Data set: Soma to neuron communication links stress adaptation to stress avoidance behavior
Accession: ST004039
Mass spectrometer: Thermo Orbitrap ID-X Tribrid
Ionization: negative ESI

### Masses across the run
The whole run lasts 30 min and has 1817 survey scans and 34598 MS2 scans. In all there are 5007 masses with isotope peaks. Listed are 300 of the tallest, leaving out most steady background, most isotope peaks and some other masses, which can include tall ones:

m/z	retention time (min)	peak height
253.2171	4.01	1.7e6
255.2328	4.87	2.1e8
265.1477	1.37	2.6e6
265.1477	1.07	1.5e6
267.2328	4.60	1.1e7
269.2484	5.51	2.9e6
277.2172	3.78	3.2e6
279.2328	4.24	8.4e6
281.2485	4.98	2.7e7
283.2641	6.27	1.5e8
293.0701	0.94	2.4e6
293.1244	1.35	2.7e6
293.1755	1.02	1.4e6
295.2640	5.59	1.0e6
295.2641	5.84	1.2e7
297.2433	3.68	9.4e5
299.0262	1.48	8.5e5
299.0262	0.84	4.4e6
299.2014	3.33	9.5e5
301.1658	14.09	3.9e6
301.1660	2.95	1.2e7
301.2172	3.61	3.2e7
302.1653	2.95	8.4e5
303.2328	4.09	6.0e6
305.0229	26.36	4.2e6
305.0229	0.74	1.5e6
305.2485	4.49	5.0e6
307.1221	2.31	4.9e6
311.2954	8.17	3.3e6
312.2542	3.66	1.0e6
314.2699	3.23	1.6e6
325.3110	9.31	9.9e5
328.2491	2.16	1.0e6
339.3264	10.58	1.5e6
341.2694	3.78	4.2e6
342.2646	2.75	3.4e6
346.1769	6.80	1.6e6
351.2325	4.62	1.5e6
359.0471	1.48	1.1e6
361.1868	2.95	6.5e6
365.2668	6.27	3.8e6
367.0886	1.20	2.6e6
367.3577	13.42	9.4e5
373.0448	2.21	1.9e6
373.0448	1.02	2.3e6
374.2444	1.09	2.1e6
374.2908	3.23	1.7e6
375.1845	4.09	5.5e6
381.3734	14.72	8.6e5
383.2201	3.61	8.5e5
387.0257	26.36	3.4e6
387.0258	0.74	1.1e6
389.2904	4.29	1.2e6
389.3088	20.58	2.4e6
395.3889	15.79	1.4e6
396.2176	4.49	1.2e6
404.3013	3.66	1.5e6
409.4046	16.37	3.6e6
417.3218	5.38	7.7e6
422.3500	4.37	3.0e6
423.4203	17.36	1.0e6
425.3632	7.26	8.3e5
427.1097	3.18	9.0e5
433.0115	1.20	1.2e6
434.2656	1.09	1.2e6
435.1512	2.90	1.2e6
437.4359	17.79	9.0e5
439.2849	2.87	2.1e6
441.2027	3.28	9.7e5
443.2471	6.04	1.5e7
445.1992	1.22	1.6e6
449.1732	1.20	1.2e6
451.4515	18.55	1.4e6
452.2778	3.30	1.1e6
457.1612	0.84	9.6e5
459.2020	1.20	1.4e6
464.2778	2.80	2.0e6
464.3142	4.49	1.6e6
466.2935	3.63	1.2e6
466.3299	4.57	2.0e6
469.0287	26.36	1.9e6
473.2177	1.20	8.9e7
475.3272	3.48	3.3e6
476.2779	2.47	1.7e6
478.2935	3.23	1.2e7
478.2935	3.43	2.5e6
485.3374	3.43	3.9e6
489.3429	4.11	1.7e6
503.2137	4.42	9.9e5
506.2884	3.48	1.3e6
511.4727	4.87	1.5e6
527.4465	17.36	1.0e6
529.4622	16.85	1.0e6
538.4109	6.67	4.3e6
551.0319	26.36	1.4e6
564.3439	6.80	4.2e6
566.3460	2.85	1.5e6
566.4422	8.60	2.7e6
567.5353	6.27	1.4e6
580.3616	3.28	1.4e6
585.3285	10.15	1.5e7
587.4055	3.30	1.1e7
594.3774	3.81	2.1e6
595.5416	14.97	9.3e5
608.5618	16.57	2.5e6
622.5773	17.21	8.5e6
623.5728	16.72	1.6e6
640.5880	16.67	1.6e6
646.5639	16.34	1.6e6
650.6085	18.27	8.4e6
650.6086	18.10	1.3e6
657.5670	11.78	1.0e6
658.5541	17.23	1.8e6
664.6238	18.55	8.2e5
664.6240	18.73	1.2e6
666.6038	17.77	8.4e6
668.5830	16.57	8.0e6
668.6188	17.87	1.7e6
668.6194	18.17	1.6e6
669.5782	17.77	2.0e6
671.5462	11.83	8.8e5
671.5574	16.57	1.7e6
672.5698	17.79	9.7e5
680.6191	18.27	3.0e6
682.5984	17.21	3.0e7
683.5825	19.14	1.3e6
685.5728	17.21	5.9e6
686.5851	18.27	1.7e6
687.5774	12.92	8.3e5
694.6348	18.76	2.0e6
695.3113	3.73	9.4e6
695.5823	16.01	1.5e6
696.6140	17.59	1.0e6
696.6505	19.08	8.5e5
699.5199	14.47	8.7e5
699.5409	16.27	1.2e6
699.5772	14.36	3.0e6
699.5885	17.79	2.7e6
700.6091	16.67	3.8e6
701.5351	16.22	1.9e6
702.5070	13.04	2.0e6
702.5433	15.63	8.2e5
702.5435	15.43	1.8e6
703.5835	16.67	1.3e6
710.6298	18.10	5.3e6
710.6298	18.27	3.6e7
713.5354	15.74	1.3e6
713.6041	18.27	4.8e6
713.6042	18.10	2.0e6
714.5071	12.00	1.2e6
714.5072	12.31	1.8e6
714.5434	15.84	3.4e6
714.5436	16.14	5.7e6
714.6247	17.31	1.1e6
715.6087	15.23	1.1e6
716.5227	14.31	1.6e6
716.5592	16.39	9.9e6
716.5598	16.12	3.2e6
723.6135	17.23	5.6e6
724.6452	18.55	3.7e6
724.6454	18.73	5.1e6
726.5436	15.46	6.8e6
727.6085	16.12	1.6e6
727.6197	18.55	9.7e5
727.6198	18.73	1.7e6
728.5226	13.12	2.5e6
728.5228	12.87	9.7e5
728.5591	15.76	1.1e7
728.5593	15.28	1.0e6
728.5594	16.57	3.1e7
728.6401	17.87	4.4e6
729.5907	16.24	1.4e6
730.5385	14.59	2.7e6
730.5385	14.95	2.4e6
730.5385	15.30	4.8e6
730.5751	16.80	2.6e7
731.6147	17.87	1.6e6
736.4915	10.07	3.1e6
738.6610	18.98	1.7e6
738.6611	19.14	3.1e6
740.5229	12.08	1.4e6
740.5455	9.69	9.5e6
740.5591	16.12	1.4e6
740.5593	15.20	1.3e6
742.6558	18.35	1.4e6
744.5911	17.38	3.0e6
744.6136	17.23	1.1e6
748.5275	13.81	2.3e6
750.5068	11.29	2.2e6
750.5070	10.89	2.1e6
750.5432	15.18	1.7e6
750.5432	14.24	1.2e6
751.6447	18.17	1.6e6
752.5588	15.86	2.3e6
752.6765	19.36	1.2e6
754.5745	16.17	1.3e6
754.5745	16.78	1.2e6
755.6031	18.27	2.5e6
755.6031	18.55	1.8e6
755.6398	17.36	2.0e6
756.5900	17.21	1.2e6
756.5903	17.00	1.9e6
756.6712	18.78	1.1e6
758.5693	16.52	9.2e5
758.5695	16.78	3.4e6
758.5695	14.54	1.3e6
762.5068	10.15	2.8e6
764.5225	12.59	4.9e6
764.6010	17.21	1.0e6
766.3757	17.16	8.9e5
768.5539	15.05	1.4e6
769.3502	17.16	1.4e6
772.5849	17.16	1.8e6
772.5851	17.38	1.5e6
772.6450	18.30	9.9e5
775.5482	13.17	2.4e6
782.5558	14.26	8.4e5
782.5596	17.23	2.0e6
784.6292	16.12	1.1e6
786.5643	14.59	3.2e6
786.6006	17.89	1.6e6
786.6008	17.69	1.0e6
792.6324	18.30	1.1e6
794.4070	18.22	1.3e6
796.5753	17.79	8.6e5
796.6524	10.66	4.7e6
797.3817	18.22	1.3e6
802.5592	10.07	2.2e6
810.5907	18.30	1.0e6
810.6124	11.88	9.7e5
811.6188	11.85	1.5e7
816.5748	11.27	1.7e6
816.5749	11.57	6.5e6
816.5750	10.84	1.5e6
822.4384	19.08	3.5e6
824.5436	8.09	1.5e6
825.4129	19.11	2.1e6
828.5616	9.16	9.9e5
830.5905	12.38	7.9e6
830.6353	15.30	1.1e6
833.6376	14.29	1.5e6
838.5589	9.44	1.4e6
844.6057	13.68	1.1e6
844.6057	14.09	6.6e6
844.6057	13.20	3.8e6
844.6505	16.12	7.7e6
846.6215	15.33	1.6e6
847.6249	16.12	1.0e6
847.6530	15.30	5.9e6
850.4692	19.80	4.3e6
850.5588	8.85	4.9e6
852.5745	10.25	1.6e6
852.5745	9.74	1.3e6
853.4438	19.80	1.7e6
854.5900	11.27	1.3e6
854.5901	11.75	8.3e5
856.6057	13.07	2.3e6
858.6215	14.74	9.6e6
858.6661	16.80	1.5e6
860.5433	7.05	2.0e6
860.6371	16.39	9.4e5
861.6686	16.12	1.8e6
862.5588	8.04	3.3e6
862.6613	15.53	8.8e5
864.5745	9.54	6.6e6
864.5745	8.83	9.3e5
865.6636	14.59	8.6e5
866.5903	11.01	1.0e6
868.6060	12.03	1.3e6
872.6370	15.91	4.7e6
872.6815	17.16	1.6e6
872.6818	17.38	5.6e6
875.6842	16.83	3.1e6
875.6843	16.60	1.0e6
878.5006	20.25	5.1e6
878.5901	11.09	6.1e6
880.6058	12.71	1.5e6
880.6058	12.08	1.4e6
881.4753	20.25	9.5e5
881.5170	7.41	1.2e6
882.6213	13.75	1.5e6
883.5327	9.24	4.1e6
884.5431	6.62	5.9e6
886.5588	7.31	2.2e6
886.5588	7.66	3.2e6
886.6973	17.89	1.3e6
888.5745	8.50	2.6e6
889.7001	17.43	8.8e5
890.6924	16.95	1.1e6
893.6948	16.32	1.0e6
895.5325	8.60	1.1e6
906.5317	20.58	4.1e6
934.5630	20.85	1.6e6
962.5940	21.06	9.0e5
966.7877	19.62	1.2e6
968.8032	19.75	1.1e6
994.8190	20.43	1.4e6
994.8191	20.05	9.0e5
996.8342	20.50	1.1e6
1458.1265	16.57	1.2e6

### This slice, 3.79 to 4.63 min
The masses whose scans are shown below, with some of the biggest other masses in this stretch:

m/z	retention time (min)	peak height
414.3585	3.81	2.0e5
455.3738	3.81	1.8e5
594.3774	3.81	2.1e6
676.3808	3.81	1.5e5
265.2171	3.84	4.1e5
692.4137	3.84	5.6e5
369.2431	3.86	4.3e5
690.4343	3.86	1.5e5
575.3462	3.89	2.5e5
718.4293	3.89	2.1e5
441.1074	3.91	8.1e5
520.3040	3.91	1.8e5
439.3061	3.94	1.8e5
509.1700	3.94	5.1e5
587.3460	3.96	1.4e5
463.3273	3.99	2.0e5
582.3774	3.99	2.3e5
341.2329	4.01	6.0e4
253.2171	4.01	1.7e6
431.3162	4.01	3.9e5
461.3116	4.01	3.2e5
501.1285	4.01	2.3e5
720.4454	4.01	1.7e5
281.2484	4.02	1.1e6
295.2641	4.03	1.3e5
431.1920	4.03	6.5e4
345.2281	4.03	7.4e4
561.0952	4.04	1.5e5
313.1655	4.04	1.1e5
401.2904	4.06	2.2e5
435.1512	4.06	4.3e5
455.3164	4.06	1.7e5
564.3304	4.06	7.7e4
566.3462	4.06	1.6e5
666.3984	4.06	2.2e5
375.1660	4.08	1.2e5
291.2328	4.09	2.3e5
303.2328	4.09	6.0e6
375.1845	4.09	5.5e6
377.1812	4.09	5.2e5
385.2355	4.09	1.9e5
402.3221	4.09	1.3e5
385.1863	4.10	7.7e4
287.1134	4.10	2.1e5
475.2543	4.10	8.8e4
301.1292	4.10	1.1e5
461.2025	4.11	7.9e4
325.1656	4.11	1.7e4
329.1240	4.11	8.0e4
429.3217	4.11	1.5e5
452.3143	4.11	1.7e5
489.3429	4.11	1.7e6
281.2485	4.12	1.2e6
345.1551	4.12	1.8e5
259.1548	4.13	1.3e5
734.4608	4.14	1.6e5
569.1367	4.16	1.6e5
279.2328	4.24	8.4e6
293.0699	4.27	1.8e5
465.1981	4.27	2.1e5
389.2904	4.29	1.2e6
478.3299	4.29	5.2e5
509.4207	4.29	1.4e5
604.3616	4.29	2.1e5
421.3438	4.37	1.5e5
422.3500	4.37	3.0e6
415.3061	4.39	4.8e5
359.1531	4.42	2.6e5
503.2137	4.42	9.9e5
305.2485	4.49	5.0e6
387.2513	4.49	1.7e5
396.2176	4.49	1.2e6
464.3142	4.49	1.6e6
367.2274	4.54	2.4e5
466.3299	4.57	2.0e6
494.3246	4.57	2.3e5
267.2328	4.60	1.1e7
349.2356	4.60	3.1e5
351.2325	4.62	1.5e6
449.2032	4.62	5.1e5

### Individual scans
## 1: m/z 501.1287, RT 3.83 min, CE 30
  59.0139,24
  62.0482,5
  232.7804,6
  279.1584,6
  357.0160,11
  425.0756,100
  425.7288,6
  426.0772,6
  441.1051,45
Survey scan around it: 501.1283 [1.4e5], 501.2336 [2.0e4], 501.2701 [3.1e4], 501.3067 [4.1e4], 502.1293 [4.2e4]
Ion formula probably C22H22ClN6O6-. This ion alone may not settle the call.

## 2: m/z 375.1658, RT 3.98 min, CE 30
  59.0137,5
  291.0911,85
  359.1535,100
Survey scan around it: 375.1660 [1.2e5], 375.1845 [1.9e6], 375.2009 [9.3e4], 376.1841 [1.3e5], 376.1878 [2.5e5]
Ion formula probably C17H27O9-. This scan alone may not settle the call. Much of the strong signal is not assigned to this ion. The spectrum may be mixed.

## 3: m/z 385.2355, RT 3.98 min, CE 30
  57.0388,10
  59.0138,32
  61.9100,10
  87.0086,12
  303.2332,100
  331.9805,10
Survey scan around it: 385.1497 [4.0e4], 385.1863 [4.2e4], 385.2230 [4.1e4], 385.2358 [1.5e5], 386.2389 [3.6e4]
Not annotated. The spectrum may be mixed.

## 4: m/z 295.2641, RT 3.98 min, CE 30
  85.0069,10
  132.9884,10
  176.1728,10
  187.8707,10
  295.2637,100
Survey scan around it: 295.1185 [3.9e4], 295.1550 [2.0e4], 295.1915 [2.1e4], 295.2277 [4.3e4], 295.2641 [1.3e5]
Ion formula probably C19H35O2-. This scan alone may not settle the call.

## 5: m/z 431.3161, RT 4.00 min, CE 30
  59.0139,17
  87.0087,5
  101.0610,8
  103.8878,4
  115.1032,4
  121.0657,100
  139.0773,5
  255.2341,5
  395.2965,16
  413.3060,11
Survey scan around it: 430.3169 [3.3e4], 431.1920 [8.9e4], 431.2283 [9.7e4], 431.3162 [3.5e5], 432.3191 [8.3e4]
C27H43O4-; most likely C27H44O4 as [M-H]-. No structure assigned. Confidence 0.97.
Assigned peaks:
413.3060 C27H41O3- (loss of H2O)
395.2965 C27H39O2- (loss of 2 H2O)
139.0773 C8H11O2-
121.0657 C8H9O-
101.0610 C5H9O2-
87.0087 C3H3O3-
59.0139 C2H3O2-
Possible structures for C27H44O4 [M-H]- (probability):
CC(C)CC=CC(C)C1CCC2C3CC(O)C4(O)CC(O)CC(=O)C4(C)C3CCC12C 10%
C=C1C(=CC=C2CCCC3(C)C2CCC3C(C)CCC(O)C(C)C)CC(O)(O)CC1O 7%
C=C1C(=CC=C2CC(O)CC3(C)C2CCC3C(C)CCCC(C)(C)O)CC(O)CC1O 5%
other 78%

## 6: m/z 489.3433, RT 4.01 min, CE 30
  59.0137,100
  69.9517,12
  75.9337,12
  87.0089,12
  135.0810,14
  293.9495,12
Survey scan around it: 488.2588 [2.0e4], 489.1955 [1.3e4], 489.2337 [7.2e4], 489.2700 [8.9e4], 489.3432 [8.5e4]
Ion formula probably C26H49O8-. This scan alone may not settle the call. Confidence 0.78. The spectrum may be mixed.
Assigned peaks:
135.0810 C9H11O-
87.0089 C3H3O3-
59.0137 C2H3O2-

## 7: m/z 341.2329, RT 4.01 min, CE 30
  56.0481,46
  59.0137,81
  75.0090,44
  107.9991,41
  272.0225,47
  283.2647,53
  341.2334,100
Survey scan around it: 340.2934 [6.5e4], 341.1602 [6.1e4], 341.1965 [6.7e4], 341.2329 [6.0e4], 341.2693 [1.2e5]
Ion formula probably C19H33O5-. The spectrum may be mixed.

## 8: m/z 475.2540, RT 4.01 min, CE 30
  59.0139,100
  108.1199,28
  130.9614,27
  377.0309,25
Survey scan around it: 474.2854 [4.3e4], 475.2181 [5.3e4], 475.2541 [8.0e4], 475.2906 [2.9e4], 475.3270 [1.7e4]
Ion formula probably C23H39O10-. This ion alone may not settle the call. Confidence 0.85. The spectrum may be mixed.
Assigned peaks:
59.0139 C2H3O2-

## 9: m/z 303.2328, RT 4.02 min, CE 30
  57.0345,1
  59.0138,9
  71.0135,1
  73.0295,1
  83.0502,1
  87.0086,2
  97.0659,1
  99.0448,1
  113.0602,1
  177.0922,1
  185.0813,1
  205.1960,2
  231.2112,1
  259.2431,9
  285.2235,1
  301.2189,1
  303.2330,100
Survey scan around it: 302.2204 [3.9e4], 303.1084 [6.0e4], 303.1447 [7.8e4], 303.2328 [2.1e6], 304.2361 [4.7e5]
C20H31O2-; most likely C20H32O2 as [M-H]-. No structure assigned. Confidence 0.86.
Assigned peaks:
303.2330 C20H31O2- precursor
259.2431 C19H31- (loss of CO2)
231.2112 C17H27- (loss of C3H4O2)
205.1960 C15H25- (loss of C5H6O2)
177.0922 C11H13O2- (loss of C9H18)
113.0602 C6H9O2- (loss of C14H22)
99.0448 C5H7O2-
97.0659 C6H9O-
83.0502 C5H7O-
73.0295 C3H5O2-
71.0135 C3H3O2-
59.0138 C2H3O2-
57.0345 C3H5O-

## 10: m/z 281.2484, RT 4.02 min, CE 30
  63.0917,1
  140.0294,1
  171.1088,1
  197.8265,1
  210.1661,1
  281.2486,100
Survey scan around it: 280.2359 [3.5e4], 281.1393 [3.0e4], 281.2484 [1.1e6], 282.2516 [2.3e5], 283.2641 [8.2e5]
Ion formula probably C18H33O2-. This scan alone may not settle the call.

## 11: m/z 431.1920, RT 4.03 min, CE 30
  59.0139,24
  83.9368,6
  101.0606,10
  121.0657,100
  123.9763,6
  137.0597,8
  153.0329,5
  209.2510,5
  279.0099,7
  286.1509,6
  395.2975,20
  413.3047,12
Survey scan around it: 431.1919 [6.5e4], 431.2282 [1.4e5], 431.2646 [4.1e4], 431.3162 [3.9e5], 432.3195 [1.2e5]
Composition C20H31O10-; not identified further. This scan alone may not settle the call. Confidence 0.93. The spectrum may be mixed.
Assigned peaks:
121.0657 C8H9O-
101.0606 C5H9O2-
59.0139 C2H3O2-

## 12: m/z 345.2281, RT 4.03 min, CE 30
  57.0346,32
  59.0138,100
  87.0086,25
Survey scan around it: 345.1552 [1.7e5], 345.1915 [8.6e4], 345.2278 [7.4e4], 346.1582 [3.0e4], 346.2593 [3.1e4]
Ion formula probably C18H33O6-. Confidence 0.85. The spectrum may be mixed.
Assigned peaks:
87.0086 C3H3O3-
59.0138 C2H3O2-
57.0346 C3H5O-

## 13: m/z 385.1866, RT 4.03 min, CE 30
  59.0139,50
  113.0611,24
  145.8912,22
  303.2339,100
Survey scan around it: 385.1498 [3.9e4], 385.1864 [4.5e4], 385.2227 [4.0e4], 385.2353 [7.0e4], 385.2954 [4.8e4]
Ion formula probably C19H29O8-. This ion alone may not settle the call. Much of the strong signal is not assigned to this ion. The spectrum may be mixed.

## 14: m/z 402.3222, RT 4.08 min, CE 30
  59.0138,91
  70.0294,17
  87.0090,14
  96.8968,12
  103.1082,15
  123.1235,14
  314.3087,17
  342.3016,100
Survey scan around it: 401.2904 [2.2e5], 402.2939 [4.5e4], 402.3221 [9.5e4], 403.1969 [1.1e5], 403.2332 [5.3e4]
Composition C22H44NO5-; not identified further. Confidence 0.95.
Assigned peaks:
342.3016 C20H40NO3- (loss of C2H4O2)
87.0090 C3H3O3-
70.0294 C3H4NO-
59.0138 C2H3O2-

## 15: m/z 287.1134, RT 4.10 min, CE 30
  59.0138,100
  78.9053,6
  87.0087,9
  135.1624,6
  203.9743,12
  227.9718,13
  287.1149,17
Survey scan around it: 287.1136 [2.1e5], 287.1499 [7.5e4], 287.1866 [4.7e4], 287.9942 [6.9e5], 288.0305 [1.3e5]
Ion formula probably C13H19O7-. Confidence 0.56.
Assigned peaks:
287.1149 C13H19O7- precursor
87.0087 C3H3O3-
59.0138 C2H3O2-

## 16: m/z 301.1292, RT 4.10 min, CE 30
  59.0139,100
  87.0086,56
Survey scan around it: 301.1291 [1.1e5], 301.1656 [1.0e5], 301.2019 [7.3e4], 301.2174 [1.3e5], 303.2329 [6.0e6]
Composition C14H21O7-; not identified further. Confidence 0.90.
Assigned peaks:
87.0086 C3H3O3-
59.0139 C2H3O2-

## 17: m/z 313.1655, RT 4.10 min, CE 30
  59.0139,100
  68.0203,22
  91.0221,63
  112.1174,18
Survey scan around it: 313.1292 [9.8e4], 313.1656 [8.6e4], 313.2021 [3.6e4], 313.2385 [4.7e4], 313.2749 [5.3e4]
Ion formula probably C16H25O6-. This scan alone may not settle the call. The spectrum may be mixed.

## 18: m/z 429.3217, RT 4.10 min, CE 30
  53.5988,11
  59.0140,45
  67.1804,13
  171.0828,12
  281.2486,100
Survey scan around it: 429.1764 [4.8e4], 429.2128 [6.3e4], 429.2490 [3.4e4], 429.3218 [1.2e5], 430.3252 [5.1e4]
Ion formula probably C24H45O6-. Confidence 0.90. The spectrum may be mixed.
Assigned peaks:
281.2486 C18H33O2- (loss of C6H12O4)
59.0140 C2H3O2-

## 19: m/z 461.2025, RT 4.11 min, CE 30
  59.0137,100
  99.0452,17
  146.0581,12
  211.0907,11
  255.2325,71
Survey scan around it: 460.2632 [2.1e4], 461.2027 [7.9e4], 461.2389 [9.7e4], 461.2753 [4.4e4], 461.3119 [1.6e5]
Ion formula probably C21H33O11-. This ion alone may not settle the call. Confidence 0.74. The spectrum may be mixed.
Assigned peaks:
99.0452 C5H7O2-
59.0137 C2H3O2-

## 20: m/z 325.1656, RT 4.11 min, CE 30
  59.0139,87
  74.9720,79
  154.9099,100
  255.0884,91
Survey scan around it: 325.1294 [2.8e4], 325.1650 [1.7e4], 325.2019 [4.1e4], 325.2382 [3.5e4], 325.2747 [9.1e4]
Ion formula probably C17H25O6-. This ion alone may not settle the call. The spectrum may be mixed.

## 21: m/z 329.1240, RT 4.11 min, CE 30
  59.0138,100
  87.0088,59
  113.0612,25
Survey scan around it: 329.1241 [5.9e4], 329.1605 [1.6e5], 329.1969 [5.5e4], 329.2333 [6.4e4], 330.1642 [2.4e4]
Composition C15H21O8-; not identified further. This scan alone may not settle the call. Confidence 0.92. The spectrum may be mixed.
Assigned peaks:
113.0612 C6H9O2-
87.0088 C3H3O3-
59.0138 C2H3O2-

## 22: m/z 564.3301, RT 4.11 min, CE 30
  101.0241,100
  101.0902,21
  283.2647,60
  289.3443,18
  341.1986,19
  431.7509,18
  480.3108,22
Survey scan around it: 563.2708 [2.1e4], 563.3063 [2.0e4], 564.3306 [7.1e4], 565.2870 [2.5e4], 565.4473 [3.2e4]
A weak lead: PE 22:1;O, C27H52NO9P, [M-H]-. Confidence 0.80.
Assigned peaks:
480.3108 C23H47NO7P- (loss of C4H4O2)
283.2647 C18H35O2-
101.0241 C4H5O3-

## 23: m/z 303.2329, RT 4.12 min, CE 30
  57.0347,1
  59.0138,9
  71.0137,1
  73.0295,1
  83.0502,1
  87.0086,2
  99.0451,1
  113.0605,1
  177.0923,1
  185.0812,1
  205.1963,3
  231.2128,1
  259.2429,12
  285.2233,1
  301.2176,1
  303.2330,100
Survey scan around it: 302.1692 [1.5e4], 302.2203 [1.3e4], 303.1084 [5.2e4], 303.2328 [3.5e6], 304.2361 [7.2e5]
Composition C20H31O2-; not identified further. Confidence 0.96.
Assigned peaks:
303.2330 C20H31O2- precursor
285.2233 C20H29O- (loss of H2O)
259.2429 C19H31- (loss of CO2)
205.1963 C15H25- (loss of C5H6O2)
177.0923 C11H13O2- (loss of C9H18)
113.0605 C6H9O2- (loss of C14H22)
99.0451 C5H7O2-
83.0502 C5H7O-
73.0295 C3H5O2-
71.0137 C3H3O2-
59.0138 C2H3O2-
57.0347 C3H5O-

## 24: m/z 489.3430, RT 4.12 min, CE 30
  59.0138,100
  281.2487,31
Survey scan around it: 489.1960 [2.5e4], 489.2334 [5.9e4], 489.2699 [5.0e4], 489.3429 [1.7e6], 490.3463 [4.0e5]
Ion formula probably C26H49O8-. This scan alone may not settle the call. Confidence 0.77.
Assigned peaks:
281.2487 C18H33O2-
59.0138 C2H3O2-

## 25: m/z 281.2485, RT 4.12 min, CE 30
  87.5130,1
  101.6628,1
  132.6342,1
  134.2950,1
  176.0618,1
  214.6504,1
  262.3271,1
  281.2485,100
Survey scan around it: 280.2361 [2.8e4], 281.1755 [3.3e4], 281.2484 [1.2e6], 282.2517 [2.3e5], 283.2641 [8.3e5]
Ion formula probably C18H33O2-. This ion alone may not settle the call.

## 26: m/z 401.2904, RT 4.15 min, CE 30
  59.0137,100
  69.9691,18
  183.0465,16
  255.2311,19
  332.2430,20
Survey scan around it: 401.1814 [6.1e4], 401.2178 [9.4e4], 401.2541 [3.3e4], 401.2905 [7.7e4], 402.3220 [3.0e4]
Composition C22H41O6-; not identified further. Confidence 0.95.
Assigned peaks:
59.0137 C2H3O2-

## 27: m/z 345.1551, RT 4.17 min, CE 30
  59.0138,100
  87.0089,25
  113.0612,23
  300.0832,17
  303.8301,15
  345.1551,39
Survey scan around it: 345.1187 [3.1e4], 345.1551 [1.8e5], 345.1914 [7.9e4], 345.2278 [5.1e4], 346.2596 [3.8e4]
Composition C16H25O8-; not identified further. Confidence 0.91.
Assigned peaks:
345.1551 C16H25O8- precursor
113.0612 C6H9O2-
87.0089 C3H3O3-
59.0138 C2H3O2-

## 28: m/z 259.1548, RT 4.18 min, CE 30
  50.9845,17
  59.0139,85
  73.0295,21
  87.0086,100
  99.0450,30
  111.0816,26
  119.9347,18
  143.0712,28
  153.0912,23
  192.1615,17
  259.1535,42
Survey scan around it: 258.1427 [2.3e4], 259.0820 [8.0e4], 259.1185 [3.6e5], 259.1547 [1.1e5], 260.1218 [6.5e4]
Composition C13H23O5-; not identified further. Confidence 1.00.
Assigned peaks:
259.1535 C13H23O5- precursor
153.0912 C9H13O2- (loss of C4H10O3)
143.0712 C7H11O3- (loss of C6H12O2)
111.0816 C7H11O- (loss of C6H12O4)
99.0450 C5H7O2- (loss of C8H16O3)
87.0086 C3H3O3- (loss of C10H20O2)
73.0295 C3H5O2- (loss of C10H18O3)
59.0139 C2H3O2-

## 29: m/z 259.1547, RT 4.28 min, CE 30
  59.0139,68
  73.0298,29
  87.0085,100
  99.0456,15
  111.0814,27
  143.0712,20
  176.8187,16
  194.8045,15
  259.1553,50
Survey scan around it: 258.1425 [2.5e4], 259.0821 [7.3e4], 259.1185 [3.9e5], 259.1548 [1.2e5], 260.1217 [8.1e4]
Composition C13H23O5-; not identified further. Confidence 1.00.
Assigned peaks:
259.1553 C13H23O5- precursor
143.0712 C7H11O3- (loss of C6H12O2)
111.0814 C7H11O- (loss of C6H12O4)
99.0456 C5H7O2- (loss of C8H16O3)
87.0085 C3H3O3- (loss of C10H20O2)
73.0298 C3H5O2- (loss of C10H18O3)
59.0139 C2H3O2-

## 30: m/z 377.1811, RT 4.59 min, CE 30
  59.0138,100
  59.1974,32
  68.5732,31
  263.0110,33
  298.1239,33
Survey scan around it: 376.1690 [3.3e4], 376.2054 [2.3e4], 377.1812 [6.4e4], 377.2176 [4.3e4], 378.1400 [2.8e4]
Ion formula probably C17H29O9-. Much of the strong signal is not assigned to this ion.

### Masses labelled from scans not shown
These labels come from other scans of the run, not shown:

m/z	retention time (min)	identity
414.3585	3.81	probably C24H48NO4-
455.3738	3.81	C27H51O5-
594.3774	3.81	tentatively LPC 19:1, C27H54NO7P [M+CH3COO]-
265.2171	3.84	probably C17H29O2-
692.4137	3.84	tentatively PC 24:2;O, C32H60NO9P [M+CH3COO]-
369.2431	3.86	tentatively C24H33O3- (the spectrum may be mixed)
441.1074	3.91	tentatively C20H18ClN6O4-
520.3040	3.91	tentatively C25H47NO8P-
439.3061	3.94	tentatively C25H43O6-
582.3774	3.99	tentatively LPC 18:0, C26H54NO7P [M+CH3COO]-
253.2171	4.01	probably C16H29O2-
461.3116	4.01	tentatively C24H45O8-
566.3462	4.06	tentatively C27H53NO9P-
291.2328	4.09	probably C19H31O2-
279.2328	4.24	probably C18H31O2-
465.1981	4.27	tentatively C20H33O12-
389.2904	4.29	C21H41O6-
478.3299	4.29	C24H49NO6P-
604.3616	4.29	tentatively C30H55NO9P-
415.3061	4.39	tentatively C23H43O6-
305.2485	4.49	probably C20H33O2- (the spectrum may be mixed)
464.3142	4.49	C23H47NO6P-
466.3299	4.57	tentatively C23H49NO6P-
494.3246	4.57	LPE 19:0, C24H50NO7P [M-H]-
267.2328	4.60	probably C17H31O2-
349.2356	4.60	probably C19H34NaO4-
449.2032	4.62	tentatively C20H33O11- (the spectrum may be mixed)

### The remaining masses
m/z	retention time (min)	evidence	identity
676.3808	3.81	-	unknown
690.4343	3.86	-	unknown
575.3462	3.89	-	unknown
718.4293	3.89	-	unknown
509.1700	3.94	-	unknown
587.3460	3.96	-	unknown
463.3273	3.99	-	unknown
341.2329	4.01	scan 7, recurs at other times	tentatively C19H33O5- (the spectrum may be mixed) (perhaps background, or a peak's tail)
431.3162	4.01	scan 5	probably C27H44O4 [M-H]-
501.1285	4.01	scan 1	tentatively C22H22ClN6O6-
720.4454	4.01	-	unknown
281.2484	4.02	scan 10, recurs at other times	tentatively C18H33O2- (perhaps background, or a peak's tail)
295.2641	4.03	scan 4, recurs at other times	tentatively C19H35O2- (perhaps background, or a peak's tail)
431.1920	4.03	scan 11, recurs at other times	probably C20H31O10- (the spectrum may be mixed) (perhaps background, or a peak's tail)
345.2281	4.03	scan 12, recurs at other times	tentatively C18H33O6- (the spectrum may be mixed) (perhaps background, or a peak's tail)
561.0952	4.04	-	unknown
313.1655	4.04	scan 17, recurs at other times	tentatively C16H25O6- (the spectrum may be mixed) (perhaps background, or a peak's tail)
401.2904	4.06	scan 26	C22H41O6-
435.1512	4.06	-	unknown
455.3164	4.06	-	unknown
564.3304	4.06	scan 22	tentatively PE 22:1;O, C27H52NO9P [M-H]-
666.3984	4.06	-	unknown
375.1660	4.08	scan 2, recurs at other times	tentatively C17H27O9- (the spectrum may be mixed) (perhaps background, or a peak's tail)
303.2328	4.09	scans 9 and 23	probably C20H32O2 [M-H]-
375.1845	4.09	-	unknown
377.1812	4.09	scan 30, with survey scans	probably an isotope peak of 375.1845, and not the ion that its scan alone suggests
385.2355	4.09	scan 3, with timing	probably [M-H+CH3COONa]- of the molecule that gives 303.2328 (C20H32O2)
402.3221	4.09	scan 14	C22H44NO5-
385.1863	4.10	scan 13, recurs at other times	tentatively C19H29O8- (the spectrum may be mixed) (perhaps background, or a peak's tail)
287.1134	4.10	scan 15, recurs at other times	tentatively C13H19O7- (perhaps background, or a peak's tail)
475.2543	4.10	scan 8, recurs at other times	tentatively C23H39O10- (the spectrum may be mixed) (perhaps background, or a peak's tail)
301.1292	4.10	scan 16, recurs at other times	C14H21O7- (perhaps background, or a peak's tail)
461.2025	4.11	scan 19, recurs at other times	tentatively C21H33O11- (the spectrum may be mixed) (perhaps background, or a peak's tail)
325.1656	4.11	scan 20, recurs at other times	tentatively C17H25O6- (the spectrum may be mixed) (perhaps background, or a peak's tail)
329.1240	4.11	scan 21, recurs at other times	probably C15H21O8- (the spectrum may be mixed) (perhaps background, or a peak's tail)
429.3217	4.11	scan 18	tentatively C24H45O6- (the spectrum may be mixed)
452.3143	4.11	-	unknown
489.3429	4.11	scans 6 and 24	tentatively C26H49O8- (the spectrum may be mixed)
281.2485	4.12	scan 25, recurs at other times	tentatively C18H33O2- (perhaps background, or a peak's tail)
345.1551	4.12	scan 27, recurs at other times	C16H25O8- (perhaps background, or a peak's tail)
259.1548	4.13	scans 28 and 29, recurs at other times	C13H23O5- (perhaps background, or a peak's tail)
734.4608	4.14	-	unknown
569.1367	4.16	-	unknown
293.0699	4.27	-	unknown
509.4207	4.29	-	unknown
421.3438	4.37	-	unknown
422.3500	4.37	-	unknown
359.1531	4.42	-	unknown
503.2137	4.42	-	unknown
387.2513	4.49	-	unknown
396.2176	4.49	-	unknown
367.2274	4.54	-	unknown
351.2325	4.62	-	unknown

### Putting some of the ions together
- At 4.09 min, 2 masses probably come from one molecule, C20H32O2: 303.2328 [M-H]- and 385.2355 [M-H+CH3COONa]-.